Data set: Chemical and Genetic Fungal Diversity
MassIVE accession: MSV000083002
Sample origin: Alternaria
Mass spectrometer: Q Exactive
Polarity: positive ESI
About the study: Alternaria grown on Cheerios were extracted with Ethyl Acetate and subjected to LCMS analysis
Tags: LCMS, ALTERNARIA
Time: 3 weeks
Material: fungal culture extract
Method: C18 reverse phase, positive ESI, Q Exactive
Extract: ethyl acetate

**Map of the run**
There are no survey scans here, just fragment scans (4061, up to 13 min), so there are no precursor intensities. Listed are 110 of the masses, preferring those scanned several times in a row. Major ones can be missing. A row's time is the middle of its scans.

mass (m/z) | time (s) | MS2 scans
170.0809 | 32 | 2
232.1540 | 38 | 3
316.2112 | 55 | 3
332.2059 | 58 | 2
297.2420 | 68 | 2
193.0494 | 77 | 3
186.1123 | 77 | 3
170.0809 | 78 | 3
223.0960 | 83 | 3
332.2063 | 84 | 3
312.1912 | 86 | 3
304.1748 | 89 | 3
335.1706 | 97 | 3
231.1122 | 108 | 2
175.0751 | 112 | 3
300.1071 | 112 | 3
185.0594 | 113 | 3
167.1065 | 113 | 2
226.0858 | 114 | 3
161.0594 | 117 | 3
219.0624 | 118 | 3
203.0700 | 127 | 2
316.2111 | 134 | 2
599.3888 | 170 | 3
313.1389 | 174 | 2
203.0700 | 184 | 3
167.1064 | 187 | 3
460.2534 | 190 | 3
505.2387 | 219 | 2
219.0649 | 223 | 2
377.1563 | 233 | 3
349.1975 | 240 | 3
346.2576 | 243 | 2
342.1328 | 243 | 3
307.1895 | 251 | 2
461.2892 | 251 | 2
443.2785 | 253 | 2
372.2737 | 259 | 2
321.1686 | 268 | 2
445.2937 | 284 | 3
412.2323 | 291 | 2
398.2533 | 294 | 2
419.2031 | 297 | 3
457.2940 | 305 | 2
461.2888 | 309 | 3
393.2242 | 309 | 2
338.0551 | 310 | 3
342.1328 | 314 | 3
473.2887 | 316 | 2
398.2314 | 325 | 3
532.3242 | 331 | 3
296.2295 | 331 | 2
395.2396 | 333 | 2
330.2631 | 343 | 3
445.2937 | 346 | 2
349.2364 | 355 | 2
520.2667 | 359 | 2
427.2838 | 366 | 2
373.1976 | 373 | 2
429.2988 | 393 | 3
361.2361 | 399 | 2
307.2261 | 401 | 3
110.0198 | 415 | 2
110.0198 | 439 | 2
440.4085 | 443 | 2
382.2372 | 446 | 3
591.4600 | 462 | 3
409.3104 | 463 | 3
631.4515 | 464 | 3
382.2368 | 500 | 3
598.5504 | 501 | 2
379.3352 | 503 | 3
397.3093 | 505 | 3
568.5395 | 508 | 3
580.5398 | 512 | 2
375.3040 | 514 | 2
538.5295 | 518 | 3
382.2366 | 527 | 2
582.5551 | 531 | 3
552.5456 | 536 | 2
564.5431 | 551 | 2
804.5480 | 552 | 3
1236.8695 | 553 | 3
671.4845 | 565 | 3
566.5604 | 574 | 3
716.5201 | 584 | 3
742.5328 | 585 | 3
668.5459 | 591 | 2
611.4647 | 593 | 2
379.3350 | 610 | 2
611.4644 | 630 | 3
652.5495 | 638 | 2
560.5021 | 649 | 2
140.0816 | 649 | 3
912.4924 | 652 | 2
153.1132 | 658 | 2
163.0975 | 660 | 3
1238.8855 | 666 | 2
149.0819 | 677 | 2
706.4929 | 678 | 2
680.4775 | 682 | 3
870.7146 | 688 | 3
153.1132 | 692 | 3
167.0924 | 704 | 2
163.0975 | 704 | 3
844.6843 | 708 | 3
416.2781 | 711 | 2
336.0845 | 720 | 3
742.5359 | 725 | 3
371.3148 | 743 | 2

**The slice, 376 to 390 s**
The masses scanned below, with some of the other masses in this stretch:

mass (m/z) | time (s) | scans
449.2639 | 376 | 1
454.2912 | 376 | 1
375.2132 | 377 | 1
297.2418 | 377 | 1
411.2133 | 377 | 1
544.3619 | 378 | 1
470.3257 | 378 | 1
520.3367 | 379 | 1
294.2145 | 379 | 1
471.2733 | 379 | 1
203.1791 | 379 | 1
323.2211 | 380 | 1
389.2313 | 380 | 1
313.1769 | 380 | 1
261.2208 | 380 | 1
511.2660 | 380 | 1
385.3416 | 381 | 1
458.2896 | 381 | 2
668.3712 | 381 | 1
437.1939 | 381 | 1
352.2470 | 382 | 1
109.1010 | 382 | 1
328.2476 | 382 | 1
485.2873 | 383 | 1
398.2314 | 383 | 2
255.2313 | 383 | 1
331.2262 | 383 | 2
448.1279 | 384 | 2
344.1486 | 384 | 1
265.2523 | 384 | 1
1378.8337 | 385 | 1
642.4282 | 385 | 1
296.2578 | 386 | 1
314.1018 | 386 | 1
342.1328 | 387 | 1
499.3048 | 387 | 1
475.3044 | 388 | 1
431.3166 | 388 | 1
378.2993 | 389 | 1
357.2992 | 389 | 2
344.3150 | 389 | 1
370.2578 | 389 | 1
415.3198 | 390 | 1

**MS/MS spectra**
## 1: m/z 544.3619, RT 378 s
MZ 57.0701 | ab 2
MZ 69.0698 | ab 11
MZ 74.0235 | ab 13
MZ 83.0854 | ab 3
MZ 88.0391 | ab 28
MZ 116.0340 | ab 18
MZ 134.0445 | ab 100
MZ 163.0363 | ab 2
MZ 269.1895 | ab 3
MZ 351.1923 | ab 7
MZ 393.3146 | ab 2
Tentative composition C32H50NO6+. This scan alone may not settle the call.
Peak assignments: 134.0445: C4H8NO4+; 116.0340: C4H6NO3+; 88.0391: C3H6NO2+; 74.0235: C2H4NO2+; 69.0698: C5H9+

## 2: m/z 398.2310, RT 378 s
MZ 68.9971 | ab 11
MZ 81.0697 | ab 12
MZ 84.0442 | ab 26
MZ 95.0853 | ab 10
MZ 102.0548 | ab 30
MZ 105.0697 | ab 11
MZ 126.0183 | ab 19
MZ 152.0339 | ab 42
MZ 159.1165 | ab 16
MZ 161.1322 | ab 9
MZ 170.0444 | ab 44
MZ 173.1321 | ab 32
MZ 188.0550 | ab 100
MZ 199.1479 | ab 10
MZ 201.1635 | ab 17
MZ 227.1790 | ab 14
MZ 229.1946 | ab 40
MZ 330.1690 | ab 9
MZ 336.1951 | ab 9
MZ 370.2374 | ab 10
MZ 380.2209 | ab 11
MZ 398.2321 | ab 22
Ion C24H32NO4+, likely [M+H]+ of C24H31NO4; structure open.
Candidates for C24H31NO4 [M+H]+, with the chance of each: Altercrasin E, CC=CC1C=C2C=CC3CC(C)CCC3C2(C)C(=O)C12C(=O)NC(C(C)O)C2=O, p=15%; CC=CC=CC1C=CC2CC(C)C=CC2C1(C)C(O)=C1C(=O)NC(C(C)O)C1=O (in silico), p=10%; something else, p=75%
Peak assignments: 398.2321: C24H32NO4+ (precursor); 380.2209: C24H30NO3+ (H2O lost); 370.2374: C23H32NO3+ (CO lost); 336.1951: C22H26NO2+ (C2H6O2 lost); 330.1690: C19H24NO4+ (C5H8 lost); 229.1946: C17H25+ (C7H7NO4 lost); 227.1790: C17H23+ (C7H9NO4 lost); 201.1635: C15H21+ (C9H11NO4 lost); 199.1479: C15H19+ (C9H13NO4 lost); 173.1321: C13H17+; 170.0444: C7H8NO4+; 161.1322: C12H17+; 159.1165: C12H15+; 152.0339: C7H6NO3+; 126.0183: C5H4NO3+; 105.0697: C8H9+; 102.0548: C4H8NO2+; 95.0853: C7H11+; 84.0442: C4H6NO+; 81.0697: C6H9+; 68.9971: C3HO2+

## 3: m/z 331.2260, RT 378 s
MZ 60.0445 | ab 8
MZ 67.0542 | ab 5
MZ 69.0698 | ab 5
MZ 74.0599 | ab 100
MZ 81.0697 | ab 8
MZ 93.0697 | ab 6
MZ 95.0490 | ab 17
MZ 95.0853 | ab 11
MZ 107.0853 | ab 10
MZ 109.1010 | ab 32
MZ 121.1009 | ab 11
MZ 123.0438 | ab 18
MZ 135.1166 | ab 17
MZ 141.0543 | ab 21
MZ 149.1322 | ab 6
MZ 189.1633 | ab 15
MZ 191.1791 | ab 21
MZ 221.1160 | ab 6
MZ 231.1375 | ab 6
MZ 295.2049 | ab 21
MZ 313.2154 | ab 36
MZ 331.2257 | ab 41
Ion C21H31O3+, likely [M+H]+ of C21H30O3; structure open.
Peak assignments: 331.2257: C21H31O3+ (precursor); 313.2154: C21H29O2+ (H2O lost); 295.2049: C21H27O+ (2 H2O lost); 231.1375: C15H19O2+ (C6H12O lost); 221.1160: C13H17O3+ (C8H14 lost); 191.1791: C14H23+ (C7H8O3 lost); 189.1633: C14H21+ (C7H10O3 lost); 149.1322: C11H17+ (C10H14O3 lost); 141.0543: C7H9O3+ (C14H22 lost); 135.1166: C10H15+ (C11H16O3 lost); 123.0438: C7H7O2+; 109.1010: C8H13+; 107.0853: C8H11+; 95.0853: C7H11+; 95.0490: C6H7O+; 93.0697: C7H9+; 81.0697: C6H9+; 69.0698: C5H9+; 67.0542: C5H7+

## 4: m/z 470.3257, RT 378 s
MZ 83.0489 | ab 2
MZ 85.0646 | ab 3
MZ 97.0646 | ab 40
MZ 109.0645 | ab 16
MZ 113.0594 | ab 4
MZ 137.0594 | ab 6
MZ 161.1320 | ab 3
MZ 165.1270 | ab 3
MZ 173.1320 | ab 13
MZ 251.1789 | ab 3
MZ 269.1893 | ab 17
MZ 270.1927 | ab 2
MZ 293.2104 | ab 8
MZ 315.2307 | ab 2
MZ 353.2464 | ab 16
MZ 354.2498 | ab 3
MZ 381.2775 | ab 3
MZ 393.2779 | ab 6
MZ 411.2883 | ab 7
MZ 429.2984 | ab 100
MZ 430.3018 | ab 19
Tentative composition C29H44NO4+. Another ion of the same compound would help confirm this.
Peak assignments: 429.2984: C27H41O4+ (C2H3N lost); 411.2883: C27H39O3+ (C2H5NO lost); 393.2779: C27H37O2+ (C2H7NO2 lost); 353.2464: C24H33O2+ (C5H11NO2 lost); 293.2104: C18H29O3+ (C11H15NO lost); 269.1893: C19H25O+; 173.1320: C13H17+; 137.0594: C8H9O2+; 109.0645: C7H9O+; 97.0646: C6H9O+

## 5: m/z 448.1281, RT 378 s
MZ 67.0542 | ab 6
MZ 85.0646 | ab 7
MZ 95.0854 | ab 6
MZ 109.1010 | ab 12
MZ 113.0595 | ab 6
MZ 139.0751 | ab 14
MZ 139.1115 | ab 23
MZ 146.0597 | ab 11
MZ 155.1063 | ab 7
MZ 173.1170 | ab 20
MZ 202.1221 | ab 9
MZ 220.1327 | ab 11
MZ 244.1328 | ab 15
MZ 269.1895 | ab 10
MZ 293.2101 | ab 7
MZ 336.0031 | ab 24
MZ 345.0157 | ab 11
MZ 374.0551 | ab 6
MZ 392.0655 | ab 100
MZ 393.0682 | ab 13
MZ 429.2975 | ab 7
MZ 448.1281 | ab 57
Ranked ion formulas (unconfirmed): C18H28NO8P2+, score 0.43. Neutral losses: C4H8 to 392.0655. Low-mass fragments fit 173.1170 C9H17O3+, 155.1063 C9H15O2+, 139.1115 C9H15O+, 139.0751 C8H11O2+, 113.0595 C6H9O2+, 109.1010 C8H13+, 95.0854 C7H11+, 85.0646 C5H9O+, 67.0542 C5H7+.

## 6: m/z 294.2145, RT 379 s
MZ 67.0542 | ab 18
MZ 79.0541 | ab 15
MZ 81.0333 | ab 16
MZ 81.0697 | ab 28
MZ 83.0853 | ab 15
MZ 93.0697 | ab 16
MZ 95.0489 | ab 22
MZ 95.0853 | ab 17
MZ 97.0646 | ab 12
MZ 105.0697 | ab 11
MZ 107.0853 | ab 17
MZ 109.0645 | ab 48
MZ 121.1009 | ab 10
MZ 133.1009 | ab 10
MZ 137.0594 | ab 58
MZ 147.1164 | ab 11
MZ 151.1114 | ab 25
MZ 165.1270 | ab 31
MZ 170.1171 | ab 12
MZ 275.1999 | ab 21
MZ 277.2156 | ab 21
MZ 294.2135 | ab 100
Tentative composition C18H29O3+. The selected precursor is its M+1 isotope peak.

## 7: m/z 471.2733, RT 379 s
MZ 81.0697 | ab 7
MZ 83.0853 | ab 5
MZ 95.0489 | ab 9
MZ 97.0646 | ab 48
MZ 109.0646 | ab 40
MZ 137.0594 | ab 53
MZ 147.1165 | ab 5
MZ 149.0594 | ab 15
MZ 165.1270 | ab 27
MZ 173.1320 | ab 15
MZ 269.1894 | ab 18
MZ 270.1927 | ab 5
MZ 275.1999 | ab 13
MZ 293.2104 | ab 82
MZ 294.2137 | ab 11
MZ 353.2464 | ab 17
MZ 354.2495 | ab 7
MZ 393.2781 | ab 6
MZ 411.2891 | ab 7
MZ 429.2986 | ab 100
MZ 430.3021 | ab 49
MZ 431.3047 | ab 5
Tentative composition C28H39O6+. This scan alone may not settle the call.
Peak assignments: 393.2781: C27H37O2+ (CH2O4 lost); 353.2464: C24H33O2+ (C4H6O4 lost); 293.2104: C18H29O3+ (C10H10O3 lost); 275.1999: C18H27O2+ (C10H12O4 lost); 269.1894: C19H25O+; 173.1320: C13H17+; 165.1270: C11H17O+; 149.0594: C9H9O2+; 147.1165: C11H15+; 137.0594: C8H9O2+; 109.0646: C7H9O+; 97.0646: C6H9O+; 95.0489: C6H7O+; 83.0853: C6H11+; 81.0697: C6H9+

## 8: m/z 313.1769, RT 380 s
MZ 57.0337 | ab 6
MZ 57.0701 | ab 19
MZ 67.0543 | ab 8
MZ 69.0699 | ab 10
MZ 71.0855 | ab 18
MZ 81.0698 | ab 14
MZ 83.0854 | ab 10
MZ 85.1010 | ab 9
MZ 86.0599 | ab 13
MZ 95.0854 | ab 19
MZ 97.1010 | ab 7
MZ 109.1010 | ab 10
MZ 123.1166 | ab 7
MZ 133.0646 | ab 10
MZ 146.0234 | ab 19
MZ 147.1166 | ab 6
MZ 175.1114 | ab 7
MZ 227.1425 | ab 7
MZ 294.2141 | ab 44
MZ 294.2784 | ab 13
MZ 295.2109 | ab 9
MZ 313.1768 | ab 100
Ion C18H26NaO3+, likely [M+Na]+ of C18H26O3; structure open. This scan alone may not settle the call.
Peak assignments: 313.1768: C18H26NaO3+ (precursor); 227.1425: C16H19O+; 175.1114: C12H15O+ (C6H11NaO2 lost); 147.1166: C11H15+ (C7H11NaO3 lost); 133.0646: C9H9O+ (C9H17NaO2 lost); 123.1166: C9H15+ (C9H11NaO3 lost); 109.1010: C8H13+; 97.1010: C7H13+; 95.0854: C7H11+; 85.1010: C6H13+; 83.0854: C6H11+; 81.0698: C6H9+; 71.0855: C5H11+; 69.0699: C5H9+; 67.0543: C5H7+; 57.0701: C4H9+; 57.0337: C3H5O+

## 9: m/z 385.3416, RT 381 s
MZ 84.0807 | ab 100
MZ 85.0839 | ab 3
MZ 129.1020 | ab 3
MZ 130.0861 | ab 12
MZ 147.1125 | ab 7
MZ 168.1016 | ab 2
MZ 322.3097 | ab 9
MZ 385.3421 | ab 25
Ion C22H45N2O3+, likely [M+H]+ of C22H44N2O3; structure open.
Candidates for C22H44N2O3 [M+H]+, with the chance of each: 2-amino-6-(hexadecanoylamino)hexanoic acid, CCCCCCCCCCCCCCCC(=O)NCCCCC(N)C(=O)O, p=18%; Lys-C16:0, CCCCCCCCCCCCCCCC(=O)NC(CCCCN)C(=O)O, p=12%; something else, p=70%
Peak assignments: 385.3421: C22H45N2O3+ (precursor); 322.3097: C21H40NO+ (CH5NO2 lost); 147.1125: C6H15N2O2+; 130.0861: C6H12NO2+; 84.0807: C5H10N+

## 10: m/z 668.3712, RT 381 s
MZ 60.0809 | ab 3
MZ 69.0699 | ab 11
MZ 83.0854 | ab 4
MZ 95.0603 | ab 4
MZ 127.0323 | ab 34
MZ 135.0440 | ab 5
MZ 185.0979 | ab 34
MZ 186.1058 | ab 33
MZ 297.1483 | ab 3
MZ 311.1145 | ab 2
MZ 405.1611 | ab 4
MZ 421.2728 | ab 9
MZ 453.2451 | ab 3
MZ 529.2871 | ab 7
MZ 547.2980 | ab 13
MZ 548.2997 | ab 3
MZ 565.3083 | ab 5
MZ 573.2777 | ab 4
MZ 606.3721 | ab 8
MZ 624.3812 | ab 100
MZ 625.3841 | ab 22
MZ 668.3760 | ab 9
Neutral losses: CO2 to 624.3812. Low-mass fragments fit 69.0699 C5H9+.

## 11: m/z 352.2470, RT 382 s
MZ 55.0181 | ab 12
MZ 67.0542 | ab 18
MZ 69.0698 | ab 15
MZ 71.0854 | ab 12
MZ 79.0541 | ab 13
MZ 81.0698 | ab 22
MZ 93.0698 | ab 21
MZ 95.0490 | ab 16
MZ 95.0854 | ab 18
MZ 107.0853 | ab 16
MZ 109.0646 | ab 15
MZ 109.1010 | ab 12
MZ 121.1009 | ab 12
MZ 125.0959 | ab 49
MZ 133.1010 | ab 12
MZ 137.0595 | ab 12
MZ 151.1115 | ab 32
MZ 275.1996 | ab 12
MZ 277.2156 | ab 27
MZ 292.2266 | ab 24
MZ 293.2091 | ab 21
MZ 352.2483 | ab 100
Composition C20H34NO4+; not identified further.
Peak assignments: 352.2483: C20H34NO4+ (precursor); 292.2266: C18H30NO2+ (C2H4O2 lost); 277.2156: C18H29O2+ (C2H5NO2 lost); 275.1996: C18H27O2+ (C2H7NO2 lost); 151.1115: C10H15O+; 137.0595: C8H9O2+; 133.1010: C10H13+; 125.0959: C8H13O+; 109.1010: C8H13+; 109.0646: C7H9O+; 107.0853: C8H11+; 95.0854: C7H11+; 95.0490: C6H7O+; 93.0698: C7H9+; 81.0698: C6H9+; 79.0541: C6H7+; 71.0854: C5H11+; 69.0698: C5H9+; 67.0542: C5H7+; 55.0181: C3H3O+

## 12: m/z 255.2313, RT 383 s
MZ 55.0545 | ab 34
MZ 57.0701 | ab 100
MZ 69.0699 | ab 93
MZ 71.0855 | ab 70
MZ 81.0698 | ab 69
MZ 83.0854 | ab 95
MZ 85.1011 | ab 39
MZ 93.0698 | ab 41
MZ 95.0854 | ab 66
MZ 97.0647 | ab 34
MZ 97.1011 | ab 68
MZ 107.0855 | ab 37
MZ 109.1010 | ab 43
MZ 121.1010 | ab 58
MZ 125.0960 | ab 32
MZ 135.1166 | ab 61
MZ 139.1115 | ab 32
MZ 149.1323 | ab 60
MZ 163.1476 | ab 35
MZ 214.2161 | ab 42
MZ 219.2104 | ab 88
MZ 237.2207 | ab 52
Composition C16H31O2+; not identified further.
Peak assignments: 237.2207: C16H29O+ (H2O lost); 219.2104: C16H27+ (2 H2O lost); 139.1115: C9H15O+ (C7H16O lost); 135.1166: C10H15+; 125.0960: C8H13O+ (C8H18O lost); 109.1010: C8H13+ (C8H18O2 lost); 107.0855: C8H11+; 97.1011: C7H13+ (C9H18O2 lost); 97.0647: C6H9O+ (C10H22O lost); 95.0854: C7H11+ (C9H20O2 lost); 93.0698: C7H9+; 85.1011: C6H13+ (C10H18O2 lost); 83.0854: C6H11+ (C10H20O2 lost); 81.0698: C6H9+ (C10H22O2 lost); 71.0855: C5H11+ (C11H20O2 lost); 69.0699: C5H9+ (C11H22O2 lost); 57.0701: C4H9+ (C12H22O2 lost); 55.0545: C4H7+

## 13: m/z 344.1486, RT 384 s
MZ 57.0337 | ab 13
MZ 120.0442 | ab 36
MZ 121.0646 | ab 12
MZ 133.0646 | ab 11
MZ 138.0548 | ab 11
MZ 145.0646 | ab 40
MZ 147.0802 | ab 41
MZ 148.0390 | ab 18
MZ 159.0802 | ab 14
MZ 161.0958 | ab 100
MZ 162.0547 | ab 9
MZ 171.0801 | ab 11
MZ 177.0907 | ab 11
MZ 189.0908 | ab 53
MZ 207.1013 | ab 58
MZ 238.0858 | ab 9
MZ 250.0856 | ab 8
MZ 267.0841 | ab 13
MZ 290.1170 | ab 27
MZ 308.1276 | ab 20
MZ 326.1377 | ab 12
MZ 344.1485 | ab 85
Composition C19H22NO5+; not identified further.
Peak assignments: 344.1485: C19H22NO5+ (precursor); 326.1377: C19H20NO4+ (H2O lost); 308.1276: C19H18NO3+ (2 H2O lost); 290.1170: C19H16NO2+ (3 H2O lost); 250.0856: C16H12NO2+; 238.0858: C15H12NO2+ (C4H10O3 lost); 207.1013: C12H15O3+ (C7H7NO2 lost); 189.0908: C12H13O2+ (C7H9NO3 lost); 177.0907: C11H13O2+ (C8H9NO3 lost); 171.0801: C12H11O+ (C7H11NO4 lost); 162.0547: C9H8NO2+ (C10H14O3 lost); 161.0958: C11H13O+ (C8H9NO4 lost); 159.0802: C11H11O+ (C8H11NO4 lost); 148.0390: C8H6NO2+ (C11H16O3 lost); 147.0802: C10H11O+ (C9H11NO4 lost); 145.0646: C10H9O+ (C9H13NO4 lost); 138.0548: C7H8NO2+; 133.0646: C9H9O+; 121.0646: C8H9O+; 120.0442: C7H6NO+; 57.0337: C3H5O+

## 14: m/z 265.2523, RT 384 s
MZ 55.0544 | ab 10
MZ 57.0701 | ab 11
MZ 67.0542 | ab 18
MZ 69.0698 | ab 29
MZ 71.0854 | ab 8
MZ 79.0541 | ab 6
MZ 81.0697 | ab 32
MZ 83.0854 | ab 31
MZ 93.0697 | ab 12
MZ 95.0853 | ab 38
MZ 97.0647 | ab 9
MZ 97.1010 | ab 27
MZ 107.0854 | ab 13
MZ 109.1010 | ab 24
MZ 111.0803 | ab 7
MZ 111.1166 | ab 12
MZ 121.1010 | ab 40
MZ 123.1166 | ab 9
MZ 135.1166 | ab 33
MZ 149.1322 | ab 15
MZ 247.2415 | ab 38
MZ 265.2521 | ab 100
Composition C18H33O+; not identified further.
Peak assignments: 265.2521: C18H33O+ (precursor); 247.2415: C18H31+ (H2O lost); 149.1322: C11H17+ (C7H16O lost); 135.1166: C10H15+ (C8H18O lost); 123.1166: C9H15+ (C9H18O lost); 111.1166: C8H15+ (C10H18O lost); 111.0803: C7H11O+ (C11H22 lost); 109.1010: C8H13+ (C10H20O lost); 107.0854: C8H11+ (C10H22O lost); 97.1010: C7H13+ (C11H20O lost); 97.0647: C6H9O+ (C12H24 lost); 95.0853: C7H11+ (C11H22O lost); 93.0697: C7H9+ (C11H24O lost); 83.0854: C6H11+ (C12H22O lost); 81.0697: C6H9+ (C12H24O lost); 79.0541: C6H7+ (C12H26O lost); 71.0854: C5H11+ (C13H22O lost); 69.0698: C5H9+ (C13H24O lost); 67.0542: C5H7+ (C13H26O lost); 57.0701: C4H9+; 55.0544: C4H7+

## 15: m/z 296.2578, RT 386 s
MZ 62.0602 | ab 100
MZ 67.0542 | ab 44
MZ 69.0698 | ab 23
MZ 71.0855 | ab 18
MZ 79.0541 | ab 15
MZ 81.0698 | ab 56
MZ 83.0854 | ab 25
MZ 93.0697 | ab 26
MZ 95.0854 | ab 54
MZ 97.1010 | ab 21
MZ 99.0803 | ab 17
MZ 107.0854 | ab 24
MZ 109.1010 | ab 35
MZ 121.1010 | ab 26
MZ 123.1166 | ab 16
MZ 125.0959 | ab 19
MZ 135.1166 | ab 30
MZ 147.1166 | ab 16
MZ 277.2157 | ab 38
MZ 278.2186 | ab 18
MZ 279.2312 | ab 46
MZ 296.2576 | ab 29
Fragments are those of a N-acylethanolamine. Mass fits NAE 16:2, C18H33NO2, as [M+H]+. Double-bond position and branching are not determined.
Peak assignments: 296.2576: C18H34NO2+ (precursor); 279.2312: C18H31O2+ (NH3 lost); 147.1166: C11H15+; 135.1166: C10H15+ (C8H19NO2 lost); 125.0959: C8H13O+ (C10H21NO lost); 123.1166: C9H15+ (C9H19NO2 lost); 109.1010: C8H13+ (C10H21NO2 lost); 107.0854: C8H11+ (C10H23NO2 lost); 99.0803: C6H11O+ (C12H23NO lost); 97.1010: C7H13+ (C11H21NO2 lost); 95.0854: C7H11+; 93.0697: C7H9+; 83.0854: C6H11+; 81.0698: C6H9+; 79.0541: C6H7+; 71.0855: C5H11+; 69.0698: C5H9+; 67.0542: C5H7+; 62.0602: C2H8NO+

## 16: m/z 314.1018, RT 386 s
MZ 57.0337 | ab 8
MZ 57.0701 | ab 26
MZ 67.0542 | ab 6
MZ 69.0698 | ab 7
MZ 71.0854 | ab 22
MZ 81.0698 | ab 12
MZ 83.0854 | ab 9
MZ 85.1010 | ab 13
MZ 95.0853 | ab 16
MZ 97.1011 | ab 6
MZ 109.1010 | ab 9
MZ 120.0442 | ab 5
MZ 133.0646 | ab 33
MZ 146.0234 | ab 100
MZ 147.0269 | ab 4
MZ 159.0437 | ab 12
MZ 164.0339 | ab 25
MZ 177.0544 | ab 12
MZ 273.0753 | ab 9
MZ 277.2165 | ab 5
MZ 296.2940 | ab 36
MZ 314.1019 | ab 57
Low-mass fragments fit 109.1010 C8H13+, 97.1011 C7H13+, 95.0853 C7H11+, 85.1010 C6H13+, 83.0854 C6H11+, 81.0698 C6H9+, 71.0854 C5H11+, 69.0698 C5H9+, 67.0542 C5H7+, 57.0701 C4H9+, 57.0337 C3H5O+.

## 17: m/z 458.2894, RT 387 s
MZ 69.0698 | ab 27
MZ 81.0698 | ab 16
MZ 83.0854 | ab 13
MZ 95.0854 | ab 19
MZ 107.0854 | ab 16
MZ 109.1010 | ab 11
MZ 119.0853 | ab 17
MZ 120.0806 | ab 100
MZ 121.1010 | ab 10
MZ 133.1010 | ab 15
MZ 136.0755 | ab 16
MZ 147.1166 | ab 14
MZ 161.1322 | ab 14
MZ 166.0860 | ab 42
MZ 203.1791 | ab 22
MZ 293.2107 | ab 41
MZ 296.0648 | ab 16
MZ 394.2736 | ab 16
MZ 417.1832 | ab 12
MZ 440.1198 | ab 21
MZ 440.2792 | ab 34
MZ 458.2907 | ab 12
Composition C27H40NO5+; not identified further.
Peak assignments: 458.2907: C27H40NO5+ (precursor); 440.2792: C27H38NO4+ (H2O lost); 394.2736: C26H36NO2+ (CH2O2 + H2O lost); 293.2107: C18H29O3+ (C9H11NO2 lost); 203.1791: C15H23+; 166.0860: C9H12NO2+; 161.1322: C12H17+; 147.1166: C11H15+; 136.0755: C8H10NO+; 133.1010: C10H13+; 120.0806: C8H10N+; 119.0853: C9H11+; 109.1010: C8H13+; 107.0854: C8H11+; 95.0854: C7H11+; 83.0854: C6H11+; 81.0698: C6H9+; 69.0698: C5H9+

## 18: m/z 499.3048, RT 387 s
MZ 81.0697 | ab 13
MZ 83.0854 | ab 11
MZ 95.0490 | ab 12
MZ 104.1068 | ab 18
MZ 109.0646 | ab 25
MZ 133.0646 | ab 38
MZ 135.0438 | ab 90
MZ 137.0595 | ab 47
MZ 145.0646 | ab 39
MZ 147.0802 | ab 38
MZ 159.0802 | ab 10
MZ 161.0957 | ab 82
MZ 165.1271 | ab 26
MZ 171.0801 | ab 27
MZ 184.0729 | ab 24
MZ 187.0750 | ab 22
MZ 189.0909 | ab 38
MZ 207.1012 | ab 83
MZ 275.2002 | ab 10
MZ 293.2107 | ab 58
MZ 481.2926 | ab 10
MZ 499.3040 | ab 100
Tentative composition C30H43O6+.
Peak assignments: 499.3040: C30H43O6+ (precursor); 481.2926: C30H41O5+ (H2O lost); 293.2107: C18H29O3+; 275.2002: C18H27O2+; 207.1012: C12H15O3+; 189.0909: C12H13O2+; 187.0750: C12H11O2+; 171.0801: C12H11O+; 165.1271: C11H17O+; 161.0957: C11H13O+; 159.0802: C11H11O+; 147.0802: C10H11O+; 145.0646: C10H9O+; 137.0595: C8H9O2+; 135.0438: C8H7O2+; 133.0646: C9H9O+; 109.0646: C7H9O+; 95.0490: C6H7O+; 83.0854: C6H11+; 81.0697: C6H9+

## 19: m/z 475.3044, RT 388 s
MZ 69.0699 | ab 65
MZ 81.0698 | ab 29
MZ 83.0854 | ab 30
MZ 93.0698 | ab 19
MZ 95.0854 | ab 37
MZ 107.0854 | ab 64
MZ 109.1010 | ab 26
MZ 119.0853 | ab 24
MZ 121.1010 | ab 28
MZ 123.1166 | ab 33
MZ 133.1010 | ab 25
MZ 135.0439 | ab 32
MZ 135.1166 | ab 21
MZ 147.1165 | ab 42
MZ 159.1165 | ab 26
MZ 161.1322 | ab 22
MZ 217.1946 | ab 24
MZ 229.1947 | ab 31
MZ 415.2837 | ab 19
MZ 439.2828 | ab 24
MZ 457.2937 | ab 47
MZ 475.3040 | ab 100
Composition C28H43O6+; not identified further.
Peak assignments: 475.3040: C28H43O6+ (precursor); 457.2937: C28H41O5+ (H2O lost); 439.2828: C28H39O4+ (2 H2O lost); 415.2837: C26H39O4+ (C2H4O2 lost); 229.1947: C17H25+; 217.1946: C16H25+; 161.1322: C12H17+; 159.1165: C12H15+; 147.1165: C11H15+; 135.1166: C10H15+; 135.0439: C8H7O2+; 133.1010: C10H13+; 123.1166: C9H15+; 119.0853: C9H11+; 109.1010: C8H13+; 107.0854: C8H11+; 95.0854: C7H11+; 93.0698: C7H9+; 83.0854: C6H11+; 81.0698: C6H9+; 69.0699: C5H9+

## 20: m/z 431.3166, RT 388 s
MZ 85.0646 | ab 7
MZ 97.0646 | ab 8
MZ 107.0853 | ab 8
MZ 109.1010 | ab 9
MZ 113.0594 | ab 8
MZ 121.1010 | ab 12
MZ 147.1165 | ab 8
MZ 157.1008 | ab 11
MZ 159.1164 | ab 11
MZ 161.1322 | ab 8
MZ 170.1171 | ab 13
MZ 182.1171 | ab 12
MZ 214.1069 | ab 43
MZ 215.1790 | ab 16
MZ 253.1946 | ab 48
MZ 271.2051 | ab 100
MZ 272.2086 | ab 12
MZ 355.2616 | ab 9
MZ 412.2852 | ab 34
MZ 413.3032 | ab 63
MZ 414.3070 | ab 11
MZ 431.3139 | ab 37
Low-mass fragments fit 170.1171 C9H16NO2+, 161.1322 C12H17+, 159.1164 C12H15+, 157.1008 C12H13+, 147.1165 C11H15+, 113.0594 C6H9O2+, 109.1010 C8H13+, 107.0853 C8H11+, 97.0646 C6H9O+, 85.0646 C5H9O+.

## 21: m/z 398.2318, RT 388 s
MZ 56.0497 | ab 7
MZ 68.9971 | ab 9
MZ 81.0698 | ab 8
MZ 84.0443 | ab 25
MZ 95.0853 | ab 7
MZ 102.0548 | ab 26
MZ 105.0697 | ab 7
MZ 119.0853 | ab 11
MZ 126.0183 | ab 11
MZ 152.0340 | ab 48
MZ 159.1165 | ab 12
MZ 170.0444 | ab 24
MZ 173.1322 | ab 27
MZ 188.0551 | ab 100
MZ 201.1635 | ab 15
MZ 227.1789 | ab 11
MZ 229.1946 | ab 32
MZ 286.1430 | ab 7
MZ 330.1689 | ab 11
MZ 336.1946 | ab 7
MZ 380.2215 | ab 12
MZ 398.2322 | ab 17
Ion C24H32NO4+, likely [M+H]+ of C24H31NO4; structure open.
Candidates for C24H31NO4 [M+H]+, with the chance of each: Altercrasin E, CC=CC1C=C2C=CC3CC(C)CCC3C2(C)C(=O)C12C(=O)NC(C(C)O)C2=O, p=15%; CC=CC=CC1C=CC2CC(C)C=CC2C1(C)C(O)=C1C(=O)NC(C(C)O)C1=O (in silico), p=10%; something else, p=75%
Peak assignments: 398.2322: C24H32NO4+ (precursor); 380.2215: C24H30NO3+ (H2O lost); 336.1946: C22H26NO2+ (C2H6O2 lost); 330.1689: C19H24NO4+ (C5H8 lost); 286.1430: C17H20NO3+ (C7H12O lost); 229.1946: C17H25+ (C7H7NO4 lost); 227.1789: C17H23+ (C7H9NO4 lost); 201.1635: C15H21+ (C9H11NO4 lost); 173.1322: C13H17+; 170.0444: C7H8NO4+; 159.1165: C12H15+; 152.0340: C7H6NO3+; 126.0183: C5H4NO3+; 119.0853: C9H11+; 105.0697: C8H9+; 102.0548: C4H8NO2+; 95.0853: C7H11+; 84.0443: C4H6NO+; 81.0698: C6H9+; 68.9971: C3HO2+; 56.0497: C3H6N+

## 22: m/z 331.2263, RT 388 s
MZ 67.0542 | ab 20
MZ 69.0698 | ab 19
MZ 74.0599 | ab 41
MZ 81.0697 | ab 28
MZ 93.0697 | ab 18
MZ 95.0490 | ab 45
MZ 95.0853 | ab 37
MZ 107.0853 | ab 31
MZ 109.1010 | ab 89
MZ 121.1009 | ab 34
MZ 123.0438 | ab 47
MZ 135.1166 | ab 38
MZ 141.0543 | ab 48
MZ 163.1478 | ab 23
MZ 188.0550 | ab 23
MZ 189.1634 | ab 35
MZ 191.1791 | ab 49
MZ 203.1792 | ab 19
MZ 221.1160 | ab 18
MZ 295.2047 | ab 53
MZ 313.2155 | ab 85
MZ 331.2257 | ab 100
Ion C21H31O3+, likely [M+H]+ of C21H30O3; structure open.
Peak assignments: 331.2257: C21H31O3+ (precursor); 313.2155: C21H29O2+ (H2O lost); 295.2047: C21H27O+ (2 H2O lost); 221.1160: C13H17O3+ (C8H14 lost); 203.1792: C15H23+ (C6H8O3 lost); 191.1791: C14H23+ (C7H8O3 lost); 189.1634: C14H21+ (C7H10O3 lost); 163.1478: C12H19+ (C9H12O3 lost); 141.0543: C7H9O3+ (C14H22 lost); 135.1166: C10H15+ (C11H16O3 lost); 123.0438: C7H7O2+; 109.1010: C8H13+; 107.0853: C8H11+; 95.0853: C7H11+; 95.0490: C6H7O+; 93.0697: C7H9+; 81.0697: C6H9+; 69.0698: C5H9+; 67.0542: C5H7+

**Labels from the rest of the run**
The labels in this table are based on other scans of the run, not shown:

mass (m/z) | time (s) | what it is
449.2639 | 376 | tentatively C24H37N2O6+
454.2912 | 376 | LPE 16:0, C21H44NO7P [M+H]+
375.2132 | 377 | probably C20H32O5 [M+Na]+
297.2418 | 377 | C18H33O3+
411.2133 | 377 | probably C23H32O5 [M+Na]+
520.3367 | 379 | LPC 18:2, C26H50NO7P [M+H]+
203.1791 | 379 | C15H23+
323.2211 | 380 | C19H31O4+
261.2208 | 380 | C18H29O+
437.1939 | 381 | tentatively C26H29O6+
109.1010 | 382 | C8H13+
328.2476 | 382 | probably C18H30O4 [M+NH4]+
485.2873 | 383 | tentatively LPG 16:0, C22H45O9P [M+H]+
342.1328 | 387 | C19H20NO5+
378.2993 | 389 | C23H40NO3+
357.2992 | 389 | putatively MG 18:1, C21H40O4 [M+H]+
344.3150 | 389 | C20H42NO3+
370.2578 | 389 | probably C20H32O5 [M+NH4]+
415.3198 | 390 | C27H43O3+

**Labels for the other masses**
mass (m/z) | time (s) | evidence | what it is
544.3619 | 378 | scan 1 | tentatively C32H50NO6+
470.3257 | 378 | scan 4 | tentatively C29H44NO4+
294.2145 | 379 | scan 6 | perhaps an isotope peak of C18H29O3+
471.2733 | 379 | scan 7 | tentatively C28H39O6+
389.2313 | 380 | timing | probably [M+H]+ of the molecule that gives 411.2133 (C23H32O5)
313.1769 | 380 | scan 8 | probably C18H26O3 [M+Na]+
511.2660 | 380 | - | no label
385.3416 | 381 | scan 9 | probably C22H44N2O3 [M+H]+
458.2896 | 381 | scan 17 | C27H40NO5+
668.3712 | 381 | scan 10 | no label
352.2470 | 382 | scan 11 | C20H34NO4+
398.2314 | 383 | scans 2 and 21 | probably C24H31NO4 [M+H]+
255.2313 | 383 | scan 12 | C16H31O2+
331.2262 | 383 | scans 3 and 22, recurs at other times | probably C21H30O3 [M+H]+ (perhaps background, or a peak's tail)
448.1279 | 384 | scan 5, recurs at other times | no label (perhaps background, or a peak's tail)
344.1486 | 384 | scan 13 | C19H22NO5+
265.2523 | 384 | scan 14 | C18H33O+
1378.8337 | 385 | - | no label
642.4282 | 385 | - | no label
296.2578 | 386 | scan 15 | NAE 16:2, C18H33NO2 [M+H]+
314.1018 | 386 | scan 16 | no label
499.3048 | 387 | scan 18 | tentatively C30H43O6+
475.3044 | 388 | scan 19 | C28H43O6+
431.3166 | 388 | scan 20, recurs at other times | no label (perhaps background, or a peak's tail)

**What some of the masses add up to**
- At 377 s, 2 masses probably come from one molecule, C23H32O5: 411.2133 [M+Na]+ and 389.2313 [M+H]+.